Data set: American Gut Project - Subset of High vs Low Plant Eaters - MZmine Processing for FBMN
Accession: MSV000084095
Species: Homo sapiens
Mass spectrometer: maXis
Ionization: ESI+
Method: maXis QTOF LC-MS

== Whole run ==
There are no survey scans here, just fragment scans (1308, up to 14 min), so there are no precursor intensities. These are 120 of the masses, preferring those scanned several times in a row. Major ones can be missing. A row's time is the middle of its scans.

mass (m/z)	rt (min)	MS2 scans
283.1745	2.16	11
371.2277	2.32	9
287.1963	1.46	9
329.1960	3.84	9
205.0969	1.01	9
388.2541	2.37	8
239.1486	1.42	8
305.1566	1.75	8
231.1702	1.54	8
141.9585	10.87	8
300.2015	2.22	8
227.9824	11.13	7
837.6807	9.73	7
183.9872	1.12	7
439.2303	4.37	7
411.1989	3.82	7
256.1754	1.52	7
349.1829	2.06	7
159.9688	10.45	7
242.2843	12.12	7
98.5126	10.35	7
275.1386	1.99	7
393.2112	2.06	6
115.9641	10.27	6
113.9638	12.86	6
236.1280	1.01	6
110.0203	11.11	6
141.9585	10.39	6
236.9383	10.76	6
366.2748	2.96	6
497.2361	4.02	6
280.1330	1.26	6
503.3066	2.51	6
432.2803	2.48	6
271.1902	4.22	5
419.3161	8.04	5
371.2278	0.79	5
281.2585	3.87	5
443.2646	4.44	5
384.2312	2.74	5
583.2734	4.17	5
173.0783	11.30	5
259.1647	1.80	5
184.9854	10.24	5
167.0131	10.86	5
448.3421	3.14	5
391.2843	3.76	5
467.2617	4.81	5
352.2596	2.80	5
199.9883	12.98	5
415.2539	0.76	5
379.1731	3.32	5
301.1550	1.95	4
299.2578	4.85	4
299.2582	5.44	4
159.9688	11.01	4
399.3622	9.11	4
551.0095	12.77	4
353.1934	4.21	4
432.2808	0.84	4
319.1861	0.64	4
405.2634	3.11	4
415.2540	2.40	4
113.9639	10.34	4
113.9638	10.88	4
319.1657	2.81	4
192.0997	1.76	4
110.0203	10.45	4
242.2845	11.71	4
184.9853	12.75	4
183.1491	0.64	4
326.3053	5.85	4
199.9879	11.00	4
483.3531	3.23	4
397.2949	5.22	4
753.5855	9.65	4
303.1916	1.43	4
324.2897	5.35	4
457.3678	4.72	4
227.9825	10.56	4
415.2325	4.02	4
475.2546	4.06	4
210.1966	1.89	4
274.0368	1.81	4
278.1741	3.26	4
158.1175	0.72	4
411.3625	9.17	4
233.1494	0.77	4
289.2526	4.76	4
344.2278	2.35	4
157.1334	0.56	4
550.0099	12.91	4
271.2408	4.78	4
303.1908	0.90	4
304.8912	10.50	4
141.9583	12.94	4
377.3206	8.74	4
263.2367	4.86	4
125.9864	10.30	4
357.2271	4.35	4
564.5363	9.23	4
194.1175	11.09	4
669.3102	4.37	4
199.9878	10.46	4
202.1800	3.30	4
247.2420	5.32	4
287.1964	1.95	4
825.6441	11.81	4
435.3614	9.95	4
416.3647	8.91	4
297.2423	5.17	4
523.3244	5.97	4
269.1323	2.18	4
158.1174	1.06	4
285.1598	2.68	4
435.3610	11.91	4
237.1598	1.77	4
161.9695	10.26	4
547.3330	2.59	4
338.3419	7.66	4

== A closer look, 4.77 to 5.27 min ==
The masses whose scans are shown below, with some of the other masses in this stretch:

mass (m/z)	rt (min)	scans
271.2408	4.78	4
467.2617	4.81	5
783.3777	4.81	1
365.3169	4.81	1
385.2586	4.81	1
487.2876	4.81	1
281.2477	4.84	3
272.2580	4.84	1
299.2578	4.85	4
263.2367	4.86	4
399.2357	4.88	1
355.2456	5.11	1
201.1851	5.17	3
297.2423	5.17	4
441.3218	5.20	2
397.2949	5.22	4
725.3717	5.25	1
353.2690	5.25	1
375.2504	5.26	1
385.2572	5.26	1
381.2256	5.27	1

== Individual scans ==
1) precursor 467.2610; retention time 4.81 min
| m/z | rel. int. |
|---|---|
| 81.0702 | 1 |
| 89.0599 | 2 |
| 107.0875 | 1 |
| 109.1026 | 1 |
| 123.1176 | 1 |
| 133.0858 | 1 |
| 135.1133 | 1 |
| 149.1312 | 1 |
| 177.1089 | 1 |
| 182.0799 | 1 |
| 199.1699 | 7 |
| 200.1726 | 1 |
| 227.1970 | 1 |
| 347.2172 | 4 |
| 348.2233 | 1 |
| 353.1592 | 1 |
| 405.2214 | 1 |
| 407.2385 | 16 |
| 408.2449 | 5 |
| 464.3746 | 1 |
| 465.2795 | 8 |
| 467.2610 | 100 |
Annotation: Best ion formula, uncertain: C23H40NaO8+. A better scan would help confirm this.

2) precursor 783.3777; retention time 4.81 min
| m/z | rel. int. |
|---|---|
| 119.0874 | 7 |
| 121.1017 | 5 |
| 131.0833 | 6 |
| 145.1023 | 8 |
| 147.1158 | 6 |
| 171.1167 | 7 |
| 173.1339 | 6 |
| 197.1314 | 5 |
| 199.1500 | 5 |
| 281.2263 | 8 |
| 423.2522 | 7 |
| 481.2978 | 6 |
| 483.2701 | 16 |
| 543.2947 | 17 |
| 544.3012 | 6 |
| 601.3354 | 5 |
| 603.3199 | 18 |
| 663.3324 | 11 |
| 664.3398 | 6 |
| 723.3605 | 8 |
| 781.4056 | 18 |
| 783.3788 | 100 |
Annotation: Small ions: 171.1167 C13H15+, 121.1017 C9H13+.

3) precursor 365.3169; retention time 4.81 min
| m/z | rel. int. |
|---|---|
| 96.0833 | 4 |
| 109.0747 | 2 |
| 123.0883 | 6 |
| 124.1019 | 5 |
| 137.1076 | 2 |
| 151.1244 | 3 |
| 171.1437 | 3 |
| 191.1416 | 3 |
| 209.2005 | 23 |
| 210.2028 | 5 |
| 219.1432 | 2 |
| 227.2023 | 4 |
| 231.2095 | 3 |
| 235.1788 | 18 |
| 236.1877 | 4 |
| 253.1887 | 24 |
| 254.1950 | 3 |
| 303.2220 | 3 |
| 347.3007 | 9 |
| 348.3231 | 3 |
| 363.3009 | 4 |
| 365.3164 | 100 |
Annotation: Small ions: 137.1076 C8H13N2+.

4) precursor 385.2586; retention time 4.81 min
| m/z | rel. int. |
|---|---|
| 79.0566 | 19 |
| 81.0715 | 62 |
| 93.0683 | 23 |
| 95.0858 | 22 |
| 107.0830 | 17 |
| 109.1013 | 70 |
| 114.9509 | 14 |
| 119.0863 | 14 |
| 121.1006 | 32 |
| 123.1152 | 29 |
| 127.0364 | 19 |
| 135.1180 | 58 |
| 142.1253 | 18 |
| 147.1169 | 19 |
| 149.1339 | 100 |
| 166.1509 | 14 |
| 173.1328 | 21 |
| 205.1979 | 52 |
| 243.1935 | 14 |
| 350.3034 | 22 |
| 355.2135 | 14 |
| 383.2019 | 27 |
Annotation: C21H37O6+; most likely C21H36O6 as [M+H]+. No structure assigned.

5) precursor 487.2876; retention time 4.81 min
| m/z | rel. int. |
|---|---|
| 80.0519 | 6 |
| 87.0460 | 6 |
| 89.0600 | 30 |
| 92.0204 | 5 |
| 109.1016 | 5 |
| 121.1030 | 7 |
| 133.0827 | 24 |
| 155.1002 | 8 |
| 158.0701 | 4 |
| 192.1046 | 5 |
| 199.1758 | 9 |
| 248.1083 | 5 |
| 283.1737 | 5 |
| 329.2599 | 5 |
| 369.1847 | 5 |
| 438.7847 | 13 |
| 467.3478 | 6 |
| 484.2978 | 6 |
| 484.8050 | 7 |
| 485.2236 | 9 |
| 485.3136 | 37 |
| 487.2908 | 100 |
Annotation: Small ions: 109.1016 C8H13+, 89.0600 C4H9O2+. Possible markers: 89.0600 (polyethylene glycol unit).

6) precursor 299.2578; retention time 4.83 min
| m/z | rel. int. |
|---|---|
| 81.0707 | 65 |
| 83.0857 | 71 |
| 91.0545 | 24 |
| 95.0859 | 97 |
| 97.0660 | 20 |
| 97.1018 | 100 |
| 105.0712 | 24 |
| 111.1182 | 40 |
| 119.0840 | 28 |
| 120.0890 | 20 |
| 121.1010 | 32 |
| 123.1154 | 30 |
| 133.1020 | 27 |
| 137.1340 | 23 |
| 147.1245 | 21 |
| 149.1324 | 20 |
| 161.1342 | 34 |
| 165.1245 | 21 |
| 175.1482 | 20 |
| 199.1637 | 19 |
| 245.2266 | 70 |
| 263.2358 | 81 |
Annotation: Ion formula C18H35O3+; adduct and structure open.

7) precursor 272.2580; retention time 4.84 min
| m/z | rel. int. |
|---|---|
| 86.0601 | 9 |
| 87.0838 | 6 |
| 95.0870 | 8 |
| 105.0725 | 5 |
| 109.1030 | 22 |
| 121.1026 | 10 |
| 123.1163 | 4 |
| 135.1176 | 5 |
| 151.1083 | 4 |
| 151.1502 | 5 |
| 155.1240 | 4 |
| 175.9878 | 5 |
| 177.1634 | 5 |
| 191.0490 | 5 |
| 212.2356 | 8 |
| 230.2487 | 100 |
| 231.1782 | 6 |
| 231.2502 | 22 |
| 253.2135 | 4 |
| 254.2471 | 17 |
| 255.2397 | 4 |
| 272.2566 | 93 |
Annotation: Tentative formulas, best first: C16H34NO2+, score 0.83. The first would be C16H33NO2 as [M+H]+. Assuming C16H34NO2+: peaks explained: 254.2471 C16H32NO+, 230.2487 C14H32NO+, 177.1634 C13H21+, 135.1176 C10H15+, 123.1163 C9H15+, 86.0601 C4H8NO+. Precursor loses H2O to 254.2471, C2H2O to 230.2487.

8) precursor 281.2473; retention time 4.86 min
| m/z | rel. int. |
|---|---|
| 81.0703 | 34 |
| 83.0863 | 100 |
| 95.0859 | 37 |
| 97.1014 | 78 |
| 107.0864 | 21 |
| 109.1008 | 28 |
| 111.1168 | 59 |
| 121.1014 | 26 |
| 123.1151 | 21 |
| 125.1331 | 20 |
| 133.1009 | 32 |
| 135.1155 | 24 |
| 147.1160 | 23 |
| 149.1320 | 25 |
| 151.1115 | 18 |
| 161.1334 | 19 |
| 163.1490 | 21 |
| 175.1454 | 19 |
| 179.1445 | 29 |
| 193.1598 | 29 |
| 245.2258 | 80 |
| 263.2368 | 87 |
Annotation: C18H33O2+; most likely C18H32O2 as [M+H]+. No structure assigned. Likely class: Fatty Acyls.
Peak assignments: 263.2368 C18H31O+ loss of H2O; 245.2258 C18H29+ loss of 2 H2O; 163.1490 C12H19+ loss of C6H14O2; 151.1115 C10H15O+ loss of C8H18O; 149.1320 C11H17+ loss of C7H16O2; 147.1160 C11H15+; 133.1009 C10H13+; 125.1331 C9H17+ loss of C9H16O2; 121.1014 C9H13+ loss of C9H20O2; 111.1168 C8H15+ loss of C10H18O2; 109.1008 C8H13+ loss of C10H20O2; 107.0864 C8H11+ loss of C10H22O2; 97.1014 C7H13+ loss of C11H20O2; 95.0859 C7H11+ loss of C11H22O2; 83.0863 C6H11+ loss of C12H22O2; 81.0703 C6H9+

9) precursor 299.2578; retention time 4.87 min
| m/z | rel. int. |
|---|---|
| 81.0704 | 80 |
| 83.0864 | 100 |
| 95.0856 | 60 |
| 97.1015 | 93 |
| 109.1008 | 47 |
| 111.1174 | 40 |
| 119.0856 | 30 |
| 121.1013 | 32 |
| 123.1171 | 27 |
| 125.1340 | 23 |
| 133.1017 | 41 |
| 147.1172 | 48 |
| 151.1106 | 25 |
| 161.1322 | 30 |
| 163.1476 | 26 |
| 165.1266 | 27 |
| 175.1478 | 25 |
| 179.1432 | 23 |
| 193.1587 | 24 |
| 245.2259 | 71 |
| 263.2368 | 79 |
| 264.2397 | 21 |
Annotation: C18H35O3+; most likely C18H34O3 as [M+H]+. No structure assigned.
Ranked candidates for C18H34O3 [M+H]+: FA 18:1+1O, CCCCCCCCC1OC1CCCCCCCC(=O)O: 30%; 10-Oxooctadecanoic acid, CCCCCCCCC(=O)CCCCCCCCC(=O)O: 5%; 12-Oxooctadecanoic acid, CCCCCCC(=O)CCCCCCCCCCC(=O)O: 4%; something else: 61%
Peak assignments: 263.2368 C18H31O+ loss of 2 H2O; 245.2259 C18H29+ loss of 3 H2O; 163.1476 C12H19+; 161.1322 C12H17+; 147.1172 C11H15+; 133.1017 C10H13+; 123.1171 C9H15+ loss of C9H20O3; 121.1013 C9H13+; 119.0856 C9H11+; 111.1174 C8H15+ loss of C10H20O3; 109.1008 C8H13+ loss of C10H22O3; 97.1015 C7H13+; 95.0856 C7H11+; 83.0864 C6H11+; 81.0704 C6H9+

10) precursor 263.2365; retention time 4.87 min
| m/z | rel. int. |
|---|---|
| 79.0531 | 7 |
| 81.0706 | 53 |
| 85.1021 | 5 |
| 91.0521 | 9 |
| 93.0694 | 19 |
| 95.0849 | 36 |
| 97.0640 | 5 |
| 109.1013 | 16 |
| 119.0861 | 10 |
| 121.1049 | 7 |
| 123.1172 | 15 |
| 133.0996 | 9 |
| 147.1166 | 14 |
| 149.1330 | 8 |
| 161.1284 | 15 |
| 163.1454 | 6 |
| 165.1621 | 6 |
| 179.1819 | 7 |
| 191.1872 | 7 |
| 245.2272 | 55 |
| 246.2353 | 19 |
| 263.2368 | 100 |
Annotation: Comes out with scan 8, and the two masses fit one molecule, C18H32O2, as [M+H]+ there and [M+H-H2O]+ here. So this ion is probably C18H31O+.
Peak assignments: 263.2368 C18H31O+ (precursor); 246.2353 C18H30+•; 245.2272 C18H29+ loss of H2O; 149.1330 C11H17+ loss of C7H14O; 147.1166 C11H15+ loss of C7H16O; 123.1172 C9H15+ loss of C9H16O; 119.0861 C9H11+ loss of C9H20O; 109.1013 C8H13+ loss of C10H18O; 97.0640 C6H9O+ loss of C12H22; 95.0849 C7H11+ loss of C11H20O; 93.0694 C7H9+ loss of C11H22O; 85.1021 C6H13+ loss of C12H18O; 81.0706 C6H9+ loss of C12H22O

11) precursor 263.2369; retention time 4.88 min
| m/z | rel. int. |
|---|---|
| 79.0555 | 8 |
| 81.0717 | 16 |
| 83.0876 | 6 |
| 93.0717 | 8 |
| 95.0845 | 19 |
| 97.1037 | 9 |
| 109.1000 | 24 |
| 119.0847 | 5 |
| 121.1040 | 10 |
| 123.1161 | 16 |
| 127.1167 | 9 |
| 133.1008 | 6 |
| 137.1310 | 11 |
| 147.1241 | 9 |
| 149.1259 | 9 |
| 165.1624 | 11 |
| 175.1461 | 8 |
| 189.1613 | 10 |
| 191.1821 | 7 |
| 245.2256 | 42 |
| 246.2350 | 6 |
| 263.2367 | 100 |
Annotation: Appears at about the same time as scan 8, and the two masses fit one molecule, C18H32O2, as [M+H]+ there and [M+H-H2O]+ here. The ion is then C18H31O+.

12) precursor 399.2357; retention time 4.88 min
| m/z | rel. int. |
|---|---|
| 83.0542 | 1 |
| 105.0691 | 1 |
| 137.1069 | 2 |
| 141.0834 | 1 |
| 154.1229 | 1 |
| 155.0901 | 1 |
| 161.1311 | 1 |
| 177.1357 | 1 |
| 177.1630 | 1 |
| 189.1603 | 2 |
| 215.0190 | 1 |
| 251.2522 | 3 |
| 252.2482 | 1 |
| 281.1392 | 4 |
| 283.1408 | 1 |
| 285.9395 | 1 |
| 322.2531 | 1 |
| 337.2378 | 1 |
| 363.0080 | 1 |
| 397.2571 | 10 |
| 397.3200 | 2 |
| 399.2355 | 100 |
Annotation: Best ion formula, uncertain: C19H36NaO7+. This ion alone may not settle the call.

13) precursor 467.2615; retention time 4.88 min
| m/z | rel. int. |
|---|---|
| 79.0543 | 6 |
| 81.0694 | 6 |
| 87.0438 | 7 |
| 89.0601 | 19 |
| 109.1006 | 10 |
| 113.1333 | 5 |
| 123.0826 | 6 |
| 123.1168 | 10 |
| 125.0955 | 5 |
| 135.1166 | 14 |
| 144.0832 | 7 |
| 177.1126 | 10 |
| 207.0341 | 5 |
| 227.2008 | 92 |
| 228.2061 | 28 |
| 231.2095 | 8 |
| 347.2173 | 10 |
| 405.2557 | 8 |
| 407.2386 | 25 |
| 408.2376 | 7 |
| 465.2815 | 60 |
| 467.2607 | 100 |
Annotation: C23H40NaO8+; most likely C23H40O8 as [M+Na]+. No structure assigned.
Peak assignments: 467.2607 C23H40NaO8+ (precursor); 227.2008 C14H27O2+; 177.1126 C8H17O4+; 135.1166 C10H15+; 125.0955 C8H13O+; 123.1168 C9H15+; 113.1333 C8H17+; 109.1006 C8H13+; 89.0601 C4H9O2+; 87.0438 C4H7O2+; 81.0694 C6H9+; 79.0543 C6H7+

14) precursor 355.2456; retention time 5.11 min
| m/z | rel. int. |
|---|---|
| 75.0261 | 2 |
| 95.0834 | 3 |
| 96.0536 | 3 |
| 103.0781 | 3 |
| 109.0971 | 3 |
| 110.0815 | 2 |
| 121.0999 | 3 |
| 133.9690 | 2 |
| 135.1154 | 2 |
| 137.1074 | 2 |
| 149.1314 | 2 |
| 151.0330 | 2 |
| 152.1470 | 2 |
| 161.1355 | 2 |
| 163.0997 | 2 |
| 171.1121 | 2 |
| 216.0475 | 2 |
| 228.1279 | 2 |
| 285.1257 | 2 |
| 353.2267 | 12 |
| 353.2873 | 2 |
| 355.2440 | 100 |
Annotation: Small ions: 137.1074 C8H13N2+.

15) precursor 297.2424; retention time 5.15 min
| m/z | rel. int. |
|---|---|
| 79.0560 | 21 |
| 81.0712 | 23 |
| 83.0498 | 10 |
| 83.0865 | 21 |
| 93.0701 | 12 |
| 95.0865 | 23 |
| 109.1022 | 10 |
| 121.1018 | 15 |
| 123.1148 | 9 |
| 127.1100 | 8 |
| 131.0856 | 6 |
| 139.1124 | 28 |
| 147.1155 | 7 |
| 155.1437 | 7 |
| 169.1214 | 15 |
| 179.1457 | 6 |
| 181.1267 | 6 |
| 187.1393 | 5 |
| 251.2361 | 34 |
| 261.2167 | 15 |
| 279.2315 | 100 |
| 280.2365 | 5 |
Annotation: Ion formula C18H33O3+; adduct and structure open. A better scan would help confirm this.
Peak assignments: 279.2315 C18H31O2+ loss of H2O; 251.2361 C17H31O+ loss of CH2O2; 155.1437 C10H19O+ loss of C8H14O2; 139.1124 C9H15O+ loss of C9H18O2; 131.0856 C10H11+; 121.1018 C9H13+ loss of C9H20O3; 95.0865 C7H11+; 93.0701 C7H9+; 83.0865 C6H11+; 83.0498 C5H7O+

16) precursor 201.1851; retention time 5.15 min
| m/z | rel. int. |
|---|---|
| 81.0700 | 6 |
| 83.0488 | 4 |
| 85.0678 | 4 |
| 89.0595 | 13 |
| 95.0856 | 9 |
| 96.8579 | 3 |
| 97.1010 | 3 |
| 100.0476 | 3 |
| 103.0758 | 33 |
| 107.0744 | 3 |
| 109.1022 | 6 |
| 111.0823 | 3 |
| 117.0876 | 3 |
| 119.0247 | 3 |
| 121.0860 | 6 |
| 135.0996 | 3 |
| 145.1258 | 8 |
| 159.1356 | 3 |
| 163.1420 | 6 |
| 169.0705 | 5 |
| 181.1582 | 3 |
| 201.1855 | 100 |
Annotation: C12H25O2+; most likely C12H24O2 as [M+H]+. No structure assigned.
Peak assignments: 201.1855 C12H25O2+ (precursor); 109.1022 C8H13+; 103.0758 C5H11O2+ loss of C7H14; 97.1010 C7H13+ loss of C5H12O2; 95.0856 C7H11+; 83.0488 C5H7O+; 81.0700 C6H9+

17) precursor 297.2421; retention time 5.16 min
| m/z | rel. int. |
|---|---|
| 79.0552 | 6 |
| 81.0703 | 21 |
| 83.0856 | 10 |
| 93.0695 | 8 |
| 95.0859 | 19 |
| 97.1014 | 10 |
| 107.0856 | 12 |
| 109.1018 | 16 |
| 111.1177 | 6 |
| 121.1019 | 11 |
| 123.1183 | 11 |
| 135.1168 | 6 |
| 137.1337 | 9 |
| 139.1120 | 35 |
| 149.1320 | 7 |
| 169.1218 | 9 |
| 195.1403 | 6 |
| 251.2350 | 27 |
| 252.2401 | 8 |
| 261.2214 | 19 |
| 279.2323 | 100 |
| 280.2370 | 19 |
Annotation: C18H33O3+; most likely C18H32O3 as [M+H]+. No structure assigned.
Peak assignments: 279.2323 C18H31O2+ loss of H2O; 261.2214 C18H29O+ loss of 2 H2O; 169.1218 C10H17O2+ loss of C8H16O; 149.1320 C11H17+ loss of C7H16O3; 139.1120 C9H15O+ loss of C9H18O2; 135.1168 C10H15+ loss of C8H18O3; 121.1019 C9H13+ loss of C9H20O3; 111.1177 C8H15+ loss of C10H18O3; 109.1018 C8H13+ loss of C10H20O3; 107.0856 C8H11+ loss of C10H22O3; 97.1014 C7H13+; 95.0859 C7H11+; 93.0695 C7H9+; 83.0856 C6H11+; 81.0703 C6H9+; 79.0552 C6H7+

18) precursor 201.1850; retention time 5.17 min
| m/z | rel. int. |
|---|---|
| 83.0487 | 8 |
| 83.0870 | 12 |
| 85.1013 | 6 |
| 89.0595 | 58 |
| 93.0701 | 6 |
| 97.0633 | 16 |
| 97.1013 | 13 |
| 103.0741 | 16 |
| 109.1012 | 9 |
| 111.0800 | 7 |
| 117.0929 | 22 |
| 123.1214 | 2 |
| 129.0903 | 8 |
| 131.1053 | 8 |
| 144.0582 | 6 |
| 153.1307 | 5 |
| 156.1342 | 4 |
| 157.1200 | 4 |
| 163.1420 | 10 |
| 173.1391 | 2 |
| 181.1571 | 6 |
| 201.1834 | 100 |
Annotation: Small ions: 97.1013 C7H13+, 89.0595 C4H9O2+, 85.1013 C6H13+. Possible markers: 89.0595 (polyethylene glycol unit).

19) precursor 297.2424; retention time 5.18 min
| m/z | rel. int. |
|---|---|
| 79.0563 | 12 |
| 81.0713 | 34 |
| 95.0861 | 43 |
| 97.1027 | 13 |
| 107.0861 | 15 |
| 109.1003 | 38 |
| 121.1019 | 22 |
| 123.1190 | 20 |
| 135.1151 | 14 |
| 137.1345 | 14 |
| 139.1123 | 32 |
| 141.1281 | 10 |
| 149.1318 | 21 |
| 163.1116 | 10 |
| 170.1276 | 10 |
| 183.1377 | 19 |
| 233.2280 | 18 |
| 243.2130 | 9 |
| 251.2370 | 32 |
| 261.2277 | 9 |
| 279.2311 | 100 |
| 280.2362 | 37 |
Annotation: Ion formula C18H33O3+; adduct and structure open.
Peak assignments: 279.2311 C18H31O2+ loss of H2O; 251.2370 C17H31O+ loss of CH2O2; 183.1377 C11H19O2+ loss of C7H14O; 163.1116 C11H15O+; 149.1318 C11H17+ loss of C7H16O3; 141.1281 C9H17O+ loss of C9H16O2; 139.1123 C9H15O+ loss of C9H18O2; 121.1019 C9H13+ loss of C9H20O3; 109.1003 C8H13+ loss of C10H20O3; 107.0861 C8H11+ loss of C10H22O3; 95.0861 C7H11+

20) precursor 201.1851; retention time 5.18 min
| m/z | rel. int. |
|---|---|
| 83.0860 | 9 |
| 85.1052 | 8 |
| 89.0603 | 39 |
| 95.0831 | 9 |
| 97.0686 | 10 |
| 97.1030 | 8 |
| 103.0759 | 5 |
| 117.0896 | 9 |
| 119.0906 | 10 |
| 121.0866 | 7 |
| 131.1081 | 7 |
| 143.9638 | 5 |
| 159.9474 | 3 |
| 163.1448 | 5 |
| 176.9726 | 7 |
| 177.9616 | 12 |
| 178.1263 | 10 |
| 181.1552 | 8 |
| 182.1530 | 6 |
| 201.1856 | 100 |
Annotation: Tentatively the lipid FA 12:0 (C12H24O2, [M+H]+).

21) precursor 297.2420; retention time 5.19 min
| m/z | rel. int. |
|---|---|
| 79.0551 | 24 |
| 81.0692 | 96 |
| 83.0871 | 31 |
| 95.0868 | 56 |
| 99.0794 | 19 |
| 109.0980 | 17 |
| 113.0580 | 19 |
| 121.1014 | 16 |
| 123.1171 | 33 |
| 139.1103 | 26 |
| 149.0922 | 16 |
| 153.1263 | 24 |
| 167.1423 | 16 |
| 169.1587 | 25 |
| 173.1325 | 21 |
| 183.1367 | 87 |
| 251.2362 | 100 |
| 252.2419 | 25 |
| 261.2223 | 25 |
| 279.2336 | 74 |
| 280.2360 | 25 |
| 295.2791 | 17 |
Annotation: C18H33O3+; most likely C18H32O3 as [M+H]+. No structure assigned.

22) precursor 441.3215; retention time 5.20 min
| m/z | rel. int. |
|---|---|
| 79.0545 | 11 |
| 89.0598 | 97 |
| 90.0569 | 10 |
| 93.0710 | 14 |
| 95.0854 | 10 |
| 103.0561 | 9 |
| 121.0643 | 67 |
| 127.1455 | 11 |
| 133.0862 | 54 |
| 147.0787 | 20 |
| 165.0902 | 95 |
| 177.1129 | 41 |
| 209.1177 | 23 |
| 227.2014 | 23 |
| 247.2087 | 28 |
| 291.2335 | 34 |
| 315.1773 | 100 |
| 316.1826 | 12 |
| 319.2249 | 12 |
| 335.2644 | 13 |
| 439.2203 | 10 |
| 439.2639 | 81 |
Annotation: C25H45O6+; most likely C25H44O6 as [M+H]+. No structure assigned. Likely class: Benzene and substituted derivatives. A better scan would help confirm this.
Ranked candidates for C25H44O6 [M+H]+: CCCCCCC(C)(C)c1ccc(OCCOCCOCCOCCOCCO)cc1: 19%; CCCCCCCCCc1ccc(OCCOCCOCCOCCOCCO)cc1: 18%; something else: 63%
Peak assignments: 227.2014 C14H27O2+; 209.1177 C12H17O3+; 165.0902 C10H13O2+; 121.0643 C8H9O+; 95.0854 C7H11+; 79.0545 C6H7+

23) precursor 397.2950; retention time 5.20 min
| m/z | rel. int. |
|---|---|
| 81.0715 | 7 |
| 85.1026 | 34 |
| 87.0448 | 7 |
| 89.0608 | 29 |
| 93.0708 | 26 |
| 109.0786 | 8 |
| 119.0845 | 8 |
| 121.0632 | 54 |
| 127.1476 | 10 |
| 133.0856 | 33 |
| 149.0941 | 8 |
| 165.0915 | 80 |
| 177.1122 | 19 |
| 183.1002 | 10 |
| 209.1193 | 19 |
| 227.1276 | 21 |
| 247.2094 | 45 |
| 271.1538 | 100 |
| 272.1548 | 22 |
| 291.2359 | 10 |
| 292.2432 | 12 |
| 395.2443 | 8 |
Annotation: C23H41O5+; most likely C23H40O5 as [M+H]+. No structure assigned. A better scan would help confirm this.
Ranked candidates for C23H40O5 [M+H]+: nonoxynol 4, CCCCCCCCCc1ccc(OCCOCCOCCOCCO)cc1: 28%; CC(C)CCCCCCc1ccc(OCCOCCOCCOCCO)cc1: 4%; 2-[2-[2-[2-(2-nonylphenoxy)ethoxy]ethoxy]ethoxy]ethanol, CCCCCCCCCc1ccccc1OCCOCCOCCOCCO: 3%; something else: 65%
Peak assignments: 271.1538 C14H23O5+ loss of C9H18; 227.1276 C12H19O4+ loss of C11H22O; 165.0915 C10H13O2+; 127.1476 C9H19+; 93.0708 C7H9+; 87.0448 C4H7O2+

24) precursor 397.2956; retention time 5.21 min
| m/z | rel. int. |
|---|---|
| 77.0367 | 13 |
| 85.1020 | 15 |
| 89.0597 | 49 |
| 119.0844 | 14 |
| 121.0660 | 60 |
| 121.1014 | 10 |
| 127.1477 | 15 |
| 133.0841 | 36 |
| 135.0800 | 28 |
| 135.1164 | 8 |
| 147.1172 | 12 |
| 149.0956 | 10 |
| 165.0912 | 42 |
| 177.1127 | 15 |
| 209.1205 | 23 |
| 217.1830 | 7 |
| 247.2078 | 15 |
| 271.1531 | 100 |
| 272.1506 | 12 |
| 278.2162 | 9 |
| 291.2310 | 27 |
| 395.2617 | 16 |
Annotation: C23H41O5+; most likely C23H40O5 as [M+H]+. No structure assigned.
Ranked candidates for C23H40O5 [M+H]+: nonoxynol 4, CCCCCCCCCc1ccc(OCCOCCOCCOCCO)cc1: 38%; CC(C)CCCCCCc1ccc(OCCOCCOCCOCCO)cc1: 6%; 2-[2-[2-[2-(2-nonylphenoxy)ethoxy]ethoxy]ethoxy]ethanol, CCCCCCCCCc1ccccc1OCCOCCOCCOCCO: 4%; something else: 52%
Peak assignments: 291.2310 C19H31O2+ loss of C4H10O3; 271.1531 C14H23O5+ loss of C9H18; 165.0912 C10H13O2+; 149.0956 C10H13O+; 147.1172 C11H15+; 135.1164 C10H15+; 135.0800 C9H11O+; 127.1477 C9H19+; 121.1014 C9H13+; 85.1020 C6H13+

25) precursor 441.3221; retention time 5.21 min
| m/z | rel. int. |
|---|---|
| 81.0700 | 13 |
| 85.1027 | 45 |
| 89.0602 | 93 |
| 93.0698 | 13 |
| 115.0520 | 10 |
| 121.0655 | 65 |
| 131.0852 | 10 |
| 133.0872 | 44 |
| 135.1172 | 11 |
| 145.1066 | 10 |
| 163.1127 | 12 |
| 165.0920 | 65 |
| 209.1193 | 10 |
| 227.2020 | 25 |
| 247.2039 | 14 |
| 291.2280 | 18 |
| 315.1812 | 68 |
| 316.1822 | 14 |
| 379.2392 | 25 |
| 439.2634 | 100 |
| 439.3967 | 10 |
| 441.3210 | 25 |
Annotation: C25H45O6+; most likely C25H44O6 as [M+H]+. No structure assigned. A better scan would help confirm this.
Ranked candidates for C25H44O6 [M+H]+: CCCCCCC(C)(C)c1ccc(OCCOCCOCCOCCOCCO)cc1: 17%; CCCCCCCCCc1ccc(OCCOCCOCCOCCOCCO)cc1: 16%; something else: 67%
Peak assignments: 441.3210 C25H45O6+ (precursor); 315.1812 C16H27O6+ loss of C9H18; 165.0920 C10H13O2+; 163.1127 C11H15O+; 135.1172 C10H15+; 131.0852 C10H11+; 121.0655 C8H9O+; 93.0698 C7H9+; 81.0700 C6H9+

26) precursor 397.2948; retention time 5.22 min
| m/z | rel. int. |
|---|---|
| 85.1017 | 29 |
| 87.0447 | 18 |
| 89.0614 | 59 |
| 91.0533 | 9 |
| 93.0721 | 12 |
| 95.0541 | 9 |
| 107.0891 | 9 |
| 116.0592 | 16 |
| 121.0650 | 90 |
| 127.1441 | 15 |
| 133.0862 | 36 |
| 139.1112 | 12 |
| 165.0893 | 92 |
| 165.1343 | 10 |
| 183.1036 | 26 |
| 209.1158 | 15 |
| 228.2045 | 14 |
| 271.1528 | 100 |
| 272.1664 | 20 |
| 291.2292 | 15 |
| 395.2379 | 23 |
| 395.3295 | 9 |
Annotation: Best ion formula, uncertain: C23H41O5+. A better scan would help confirm this.

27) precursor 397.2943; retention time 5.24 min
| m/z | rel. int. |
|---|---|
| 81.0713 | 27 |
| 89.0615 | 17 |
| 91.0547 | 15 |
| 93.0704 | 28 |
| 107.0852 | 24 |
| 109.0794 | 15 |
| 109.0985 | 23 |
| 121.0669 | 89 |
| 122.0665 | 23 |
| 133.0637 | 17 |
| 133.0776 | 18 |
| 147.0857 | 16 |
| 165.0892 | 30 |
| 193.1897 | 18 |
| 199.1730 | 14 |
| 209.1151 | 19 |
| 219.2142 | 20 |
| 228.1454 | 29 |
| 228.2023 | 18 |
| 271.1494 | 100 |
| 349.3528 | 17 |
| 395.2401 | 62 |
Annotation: Best ion formula, uncertain: C23H41O5+. Some main peaks are unassigned, so the spectrum may be mixed.

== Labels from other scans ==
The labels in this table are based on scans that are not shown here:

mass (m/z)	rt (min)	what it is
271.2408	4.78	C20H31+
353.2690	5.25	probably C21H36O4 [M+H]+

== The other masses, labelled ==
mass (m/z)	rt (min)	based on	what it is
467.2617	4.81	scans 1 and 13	probably C23H40O8 [M+Na]+
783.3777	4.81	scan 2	unknown
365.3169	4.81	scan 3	unknown
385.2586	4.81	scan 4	probably C21H36O6 [M+H]+
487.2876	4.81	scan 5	unknown
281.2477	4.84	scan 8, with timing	probably [M+H-H2O]+ of the molecule that gives 299.2578 (C18H34O3)
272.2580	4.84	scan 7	unknown
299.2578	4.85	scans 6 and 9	probably C18H34O3 [M+H]+
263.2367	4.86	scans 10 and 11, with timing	probably [M+H-2H2O]+ of the molecule that gives 299.2578 (C18H34O3)
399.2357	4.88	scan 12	tentatively C19H36NaO7+
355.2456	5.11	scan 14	unknown
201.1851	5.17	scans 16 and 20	tentatively FA 12:0, C12H24O2 [M+H]+
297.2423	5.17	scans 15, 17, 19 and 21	probably C18H32O3 [M+H]+
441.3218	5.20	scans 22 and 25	probably C25H44O6 [M+H]+
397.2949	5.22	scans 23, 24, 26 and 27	probably C23H40O5 [M+H]+
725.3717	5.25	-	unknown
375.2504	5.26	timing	probably [M+Na]+ of the molecule that gives 353.2690 (C21H36O4)
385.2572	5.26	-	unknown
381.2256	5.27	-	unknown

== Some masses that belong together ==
- At 4.85 min, 3 masses probably come from one molecule, C18H34O3: 299.2578 [M+H]+, 281.2477 [M+H-H2O]+ and 263.2367 [M+H-2H2O]+.
- At 5.25 min, 2 masses probably come from one molecule, C21H36O4: 353.2690 [M+H]+ and 375.2504 [M+Na]+.